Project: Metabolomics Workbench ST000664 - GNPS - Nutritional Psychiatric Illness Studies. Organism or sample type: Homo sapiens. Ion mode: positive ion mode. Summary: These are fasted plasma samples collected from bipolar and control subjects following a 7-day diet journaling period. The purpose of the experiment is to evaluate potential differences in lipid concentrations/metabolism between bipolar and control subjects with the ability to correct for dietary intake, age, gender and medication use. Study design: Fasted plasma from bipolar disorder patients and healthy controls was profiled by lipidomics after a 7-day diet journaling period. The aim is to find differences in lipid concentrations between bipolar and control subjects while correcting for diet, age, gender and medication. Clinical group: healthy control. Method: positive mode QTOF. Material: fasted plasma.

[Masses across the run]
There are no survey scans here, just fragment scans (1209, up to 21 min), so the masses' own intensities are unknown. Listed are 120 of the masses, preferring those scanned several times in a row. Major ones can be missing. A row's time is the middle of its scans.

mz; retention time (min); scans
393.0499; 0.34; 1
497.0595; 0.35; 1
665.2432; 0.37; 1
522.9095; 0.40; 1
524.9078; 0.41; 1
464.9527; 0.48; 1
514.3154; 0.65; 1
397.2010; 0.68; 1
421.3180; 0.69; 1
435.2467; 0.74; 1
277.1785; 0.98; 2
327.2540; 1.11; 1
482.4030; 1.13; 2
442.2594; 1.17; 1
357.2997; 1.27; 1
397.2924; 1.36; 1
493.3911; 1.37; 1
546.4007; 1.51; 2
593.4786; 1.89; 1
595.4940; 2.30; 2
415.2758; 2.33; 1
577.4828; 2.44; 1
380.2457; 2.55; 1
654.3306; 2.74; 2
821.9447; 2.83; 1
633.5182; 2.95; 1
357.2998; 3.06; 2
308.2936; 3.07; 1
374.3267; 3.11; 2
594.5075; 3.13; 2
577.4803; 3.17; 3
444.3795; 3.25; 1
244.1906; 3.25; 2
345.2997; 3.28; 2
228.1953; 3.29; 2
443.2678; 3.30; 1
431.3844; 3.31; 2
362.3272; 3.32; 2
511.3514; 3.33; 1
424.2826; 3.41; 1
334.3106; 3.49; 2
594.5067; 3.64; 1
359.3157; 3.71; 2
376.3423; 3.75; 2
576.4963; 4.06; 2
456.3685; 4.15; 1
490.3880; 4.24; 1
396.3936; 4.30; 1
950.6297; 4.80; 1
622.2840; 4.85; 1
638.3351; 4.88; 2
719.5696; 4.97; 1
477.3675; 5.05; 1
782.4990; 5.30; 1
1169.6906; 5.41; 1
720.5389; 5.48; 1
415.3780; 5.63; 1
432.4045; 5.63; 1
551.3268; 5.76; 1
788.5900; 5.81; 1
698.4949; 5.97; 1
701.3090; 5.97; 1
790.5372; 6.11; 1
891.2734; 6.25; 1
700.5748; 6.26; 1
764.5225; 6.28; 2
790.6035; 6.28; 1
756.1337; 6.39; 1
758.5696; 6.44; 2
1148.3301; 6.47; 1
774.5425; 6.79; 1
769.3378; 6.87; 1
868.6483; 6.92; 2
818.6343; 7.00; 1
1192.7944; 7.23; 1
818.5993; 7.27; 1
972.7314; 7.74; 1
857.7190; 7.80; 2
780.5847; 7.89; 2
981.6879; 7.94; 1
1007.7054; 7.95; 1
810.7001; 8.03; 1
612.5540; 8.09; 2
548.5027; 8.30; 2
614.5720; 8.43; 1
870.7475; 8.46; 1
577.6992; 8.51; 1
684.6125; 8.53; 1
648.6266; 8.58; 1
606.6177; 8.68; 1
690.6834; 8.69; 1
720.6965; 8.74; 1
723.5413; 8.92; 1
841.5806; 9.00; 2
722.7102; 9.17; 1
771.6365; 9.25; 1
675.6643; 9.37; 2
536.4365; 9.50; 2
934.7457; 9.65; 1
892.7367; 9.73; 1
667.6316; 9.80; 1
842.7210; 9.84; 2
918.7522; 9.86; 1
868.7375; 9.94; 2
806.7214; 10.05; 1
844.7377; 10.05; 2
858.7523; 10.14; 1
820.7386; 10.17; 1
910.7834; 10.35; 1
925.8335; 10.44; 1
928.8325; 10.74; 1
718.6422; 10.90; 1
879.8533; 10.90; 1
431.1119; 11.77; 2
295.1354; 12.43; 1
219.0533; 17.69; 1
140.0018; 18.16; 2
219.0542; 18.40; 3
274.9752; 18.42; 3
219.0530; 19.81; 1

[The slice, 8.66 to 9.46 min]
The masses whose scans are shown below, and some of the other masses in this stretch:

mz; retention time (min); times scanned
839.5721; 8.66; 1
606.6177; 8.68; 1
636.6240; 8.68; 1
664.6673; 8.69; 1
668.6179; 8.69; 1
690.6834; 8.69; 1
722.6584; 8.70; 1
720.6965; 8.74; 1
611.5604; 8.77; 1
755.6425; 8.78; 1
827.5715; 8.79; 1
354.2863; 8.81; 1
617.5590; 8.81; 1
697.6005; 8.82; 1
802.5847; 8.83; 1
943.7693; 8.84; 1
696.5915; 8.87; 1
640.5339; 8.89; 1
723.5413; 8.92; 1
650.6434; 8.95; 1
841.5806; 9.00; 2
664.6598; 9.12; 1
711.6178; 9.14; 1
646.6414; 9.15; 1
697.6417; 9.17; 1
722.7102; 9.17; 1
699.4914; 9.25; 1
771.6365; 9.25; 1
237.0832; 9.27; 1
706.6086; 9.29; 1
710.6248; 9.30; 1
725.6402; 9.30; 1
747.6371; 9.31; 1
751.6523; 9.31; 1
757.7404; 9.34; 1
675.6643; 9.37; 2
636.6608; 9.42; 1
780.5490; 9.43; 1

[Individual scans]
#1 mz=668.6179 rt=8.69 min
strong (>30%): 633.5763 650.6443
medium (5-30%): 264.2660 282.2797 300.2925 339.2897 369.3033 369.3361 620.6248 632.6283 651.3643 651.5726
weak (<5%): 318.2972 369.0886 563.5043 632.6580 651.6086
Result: The fragments point to diacylglycerol: DG 18:1_20:0, C41H78O5, [M+NH4]+.
Peak assignments: 282.2797 = C18H36NO+; 300.2925 = C18H38NO2+; 339.2897 = C21H39O3+; 369.3033 = C22H41O4+; 369.3361 = C23H45O3+

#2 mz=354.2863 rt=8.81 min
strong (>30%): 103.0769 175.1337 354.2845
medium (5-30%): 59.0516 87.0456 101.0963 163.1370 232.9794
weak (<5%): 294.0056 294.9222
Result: Best ion formula, uncertain: C17H40NO6+. A better scan would help confirm this.

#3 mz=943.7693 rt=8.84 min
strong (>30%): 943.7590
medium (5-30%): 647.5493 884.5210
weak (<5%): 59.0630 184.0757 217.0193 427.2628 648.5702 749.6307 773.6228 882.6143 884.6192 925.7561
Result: Best ion formula, uncertain: C57H103N2O8+. Another ion of the same compound would help confirm this. Confidence 0.69.
Peak assignments: 184.0757 = C12H10NO+; 647.5493 = C37H75O8+; 648.5702 = C44H74NO2+; 749.6307 = C46H85O7+ (C11H18N2O lost); 773.6228 = C47H83NO7+•; 925.7561 = C57H101N2O7+ (H2O lost)

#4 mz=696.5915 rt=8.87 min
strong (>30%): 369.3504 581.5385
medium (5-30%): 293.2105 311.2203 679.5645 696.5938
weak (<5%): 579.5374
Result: Composition C45H78NO4+; not identified further. Confidence 0.99. Class: Steroids and steroid derivatives.
Peak assignments: 293.2105 = C18H29O3+; 311.2203 = C18H31O4+; 369.3504 = C27H45+; 679.5645 = C45H75O4+ (NH3 lost); 696.5938 = precursor

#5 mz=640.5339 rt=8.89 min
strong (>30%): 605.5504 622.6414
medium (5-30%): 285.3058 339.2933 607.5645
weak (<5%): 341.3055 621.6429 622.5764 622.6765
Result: Reads as inorganic or metal-containing ion. Confidence 0.80.

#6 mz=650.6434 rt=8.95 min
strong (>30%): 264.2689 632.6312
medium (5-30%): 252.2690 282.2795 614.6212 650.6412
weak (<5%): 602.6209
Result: [M+H]+ of Cer 18:1;O2/24:0, C42H83NO3 (rule-based lipid annotation).
Peak assignments: 252.2690 = C17H34N+; 264.2689 = C18H34N+; 282.2795 = C18H36NO+; 602.6209 = C41H80NO+ (CH4O2 lost); 614.6212 = C42H80NO+ (2 H2O lost); 632.6312 = C42H82NO2+ (H2O lost); 650.6412 = precursor

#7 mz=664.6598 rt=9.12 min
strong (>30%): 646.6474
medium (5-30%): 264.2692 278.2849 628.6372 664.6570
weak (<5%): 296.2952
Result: Ion C43H86NO3+, likely [M+H]+ of C43H85NO3; structure open. Confidence 0.99. Class: Sphingolipids.
Peak assignments: 264.2692 = C18H34N+; 278.2849 = C19H36N+; 296.2952 = C19H38NO+; 628.6372 = C43H82NO+ (2 H2O lost); 646.6474 = C43H84NO2+ (H2O lost); 664.6570 = precursor

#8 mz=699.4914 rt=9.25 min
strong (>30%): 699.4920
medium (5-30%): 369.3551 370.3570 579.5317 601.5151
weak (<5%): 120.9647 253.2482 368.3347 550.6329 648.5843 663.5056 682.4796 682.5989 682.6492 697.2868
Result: Ion C37H73NaO8P+, likely [M+Na]+ of C37H73O8P; structure open. Confidence 0.95. Class: Glycerophospholipids.
Peak assignments: 369.3551 = C27H45+; 579.5317 = C35H72NaO4+ (C2HO4P lost); 601.5151 = C37H70NaO4+ (H3PO4 lost); 699.4920 = precursor

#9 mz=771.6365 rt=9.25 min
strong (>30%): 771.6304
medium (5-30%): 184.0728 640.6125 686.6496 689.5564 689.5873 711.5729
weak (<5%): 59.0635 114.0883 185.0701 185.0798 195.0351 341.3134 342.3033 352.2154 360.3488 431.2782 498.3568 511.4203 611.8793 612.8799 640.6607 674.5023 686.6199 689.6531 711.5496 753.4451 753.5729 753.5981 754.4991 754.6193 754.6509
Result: Lipid: SM 39:2;O2 (C44H87N2O6P, [M+H]+). Sum composition; the individual chains are not resolved.
Peak assignments: 184.0728 = C5H15NO4P+; 360.3488 = C21H46NO3+; 640.6607 = C41H86NO3+ (C3H2NO3P lost); 686.6199 = C41H85NO4P+ (C3H3NO2 lost); 689.5564 = C38H78N2O6P+ (C6H10 lost); 711.5729 = C42H80O6P+ (C2H8N2 lost); 771.6304 = precursor

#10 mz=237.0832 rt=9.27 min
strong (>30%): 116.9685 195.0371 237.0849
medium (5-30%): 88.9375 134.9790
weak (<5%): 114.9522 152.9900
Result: Reads as inorganic or metal-containing ion. Confidence 0.93.

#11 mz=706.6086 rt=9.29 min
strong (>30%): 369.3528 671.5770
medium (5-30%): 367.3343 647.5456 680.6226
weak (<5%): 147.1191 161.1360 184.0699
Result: [M+NH4]+ of CE 20:4;O, C47H76O3. Confidence 0.91.
Peak assignments: 367.3343 = C27H43+; 369.3528 = C27H45+; 647.5456 = C44H71O3+ (C3H9N lost); 671.5770 = C47H75O2+ (H2O + NH3 lost)

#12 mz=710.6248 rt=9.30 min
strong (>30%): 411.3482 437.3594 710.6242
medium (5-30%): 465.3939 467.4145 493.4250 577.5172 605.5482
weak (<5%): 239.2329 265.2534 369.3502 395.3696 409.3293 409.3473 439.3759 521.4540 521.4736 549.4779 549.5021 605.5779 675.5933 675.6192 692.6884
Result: [M+NH4]+ of TG 40:1, C43H80O6 (rule-based lipid annotation). Only the total of carbons and double bonds is known.
Peak assignments: 369.3502 = C27H45+; 409.3293 = C25H45O4+; 411.3482 = C25H47O4+; 439.3759 = C27H51O4+; 465.3939 = C29H53O4+; 493.4250 = C31H57O4+; 521.4540 = C33H61O4+ (C10H23NO2 lost); 549.4779 = C34H63NO4+•; 577.5172 = C37H69O4+ (C6H15NO2 lost); 605.5482 = C39H73O4+ (C4H11NO2 lost); 675.5933 = C43H79O5+ (H2O + NH3 lost); 710.6242 = precursor

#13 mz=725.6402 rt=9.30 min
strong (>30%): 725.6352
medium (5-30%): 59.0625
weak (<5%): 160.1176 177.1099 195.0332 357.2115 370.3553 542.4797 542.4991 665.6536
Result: Best ion formula, uncertain: C43H85N2O6+. Another ion of the same compound would help confirm this.

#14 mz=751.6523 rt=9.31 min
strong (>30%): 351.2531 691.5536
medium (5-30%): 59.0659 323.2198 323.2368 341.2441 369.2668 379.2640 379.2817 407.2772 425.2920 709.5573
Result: Best ion formula, uncertain: C45H87N2O6+. Another ion of the same compound would help confirm this.

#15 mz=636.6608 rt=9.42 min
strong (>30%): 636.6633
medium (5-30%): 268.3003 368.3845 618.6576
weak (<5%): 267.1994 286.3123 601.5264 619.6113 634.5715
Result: [M+H]+ of C42H85NO2; a weak lead is N-[(2S,3R)-3-hydroxyoctadecan-2-yl]tetracosanamide, CCCCCCCCCCCCCCCCCCCCCCCC(=O)NC(C)C(O)CCCCCCCCCCCCCCC or something close to it. Confidence 0.53.
Peak assignments: 268.3003 = C18H38N+; 286.3123 = C18H40NO+; 618.6576 = C42H84NO+ (H2O lost); 636.6633 = precursor

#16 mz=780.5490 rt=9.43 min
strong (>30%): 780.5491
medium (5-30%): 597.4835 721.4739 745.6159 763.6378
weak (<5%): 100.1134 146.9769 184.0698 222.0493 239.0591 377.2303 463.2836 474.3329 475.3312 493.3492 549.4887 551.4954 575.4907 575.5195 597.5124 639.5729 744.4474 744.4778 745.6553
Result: Best ion formula, uncertain: C42H80NNaO8P+. The call may need more than this one scan. Confidence 0.70.
Peak assignments: 100.1134 = C6H14N+; 222.0493 = C5H14NNaO5P+; 721.4739 = C39H71NaO8P+ (C3H9N lost); 780.5491 = precursor

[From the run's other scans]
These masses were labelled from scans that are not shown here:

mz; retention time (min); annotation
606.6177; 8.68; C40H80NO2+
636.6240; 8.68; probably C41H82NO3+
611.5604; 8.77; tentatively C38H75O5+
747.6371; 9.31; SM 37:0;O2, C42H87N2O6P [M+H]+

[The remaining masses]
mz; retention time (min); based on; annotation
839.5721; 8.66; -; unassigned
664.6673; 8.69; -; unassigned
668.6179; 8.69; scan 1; DG 18:1_20:0, C41H78O5 [M+NH4]+
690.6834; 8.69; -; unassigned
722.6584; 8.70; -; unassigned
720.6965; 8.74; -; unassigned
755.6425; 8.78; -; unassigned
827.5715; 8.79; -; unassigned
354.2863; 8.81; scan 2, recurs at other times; tentatively C17H40NO6+ (perhaps background, or a peak's tail)
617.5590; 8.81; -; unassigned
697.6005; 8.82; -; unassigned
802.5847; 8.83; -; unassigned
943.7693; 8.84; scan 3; tentatively C57H103N2O8+
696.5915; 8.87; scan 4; C45H78NO4+
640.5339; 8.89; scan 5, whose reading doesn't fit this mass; unassigned
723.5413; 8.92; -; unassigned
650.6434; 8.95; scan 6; Cer 18:1;O2/24:0, C42H83NO3 [M+H]+
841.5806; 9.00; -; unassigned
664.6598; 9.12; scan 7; probably C43H85NO3 [M+H]+
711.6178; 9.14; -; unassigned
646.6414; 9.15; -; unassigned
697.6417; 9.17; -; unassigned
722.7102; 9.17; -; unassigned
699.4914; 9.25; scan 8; probably C37H73O8P [M+Na]+
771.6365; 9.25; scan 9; SM 39:2;O2, C44H87N2O6P [M+H]+
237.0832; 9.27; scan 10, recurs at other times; probably an inorganic or metal-containing ion (perhaps background, or a peak's tail)
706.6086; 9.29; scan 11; CE 20:4;O, C47H76O3 [M+NH4]+
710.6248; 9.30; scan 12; TG 40:1, C43H80O6 [M+NH4]+
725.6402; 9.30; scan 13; tentatively C43H85N2O6+
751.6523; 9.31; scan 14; tentatively C45H87N2O6+
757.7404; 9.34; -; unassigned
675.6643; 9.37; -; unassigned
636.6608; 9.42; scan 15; tentatively N-[(2S,3R)-3-hydroxyoctadecan-2-yl]tetracosanamide or an isomer, C42H85NO2 [M+H]+
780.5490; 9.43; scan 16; tentatively C42H80NNaO8P+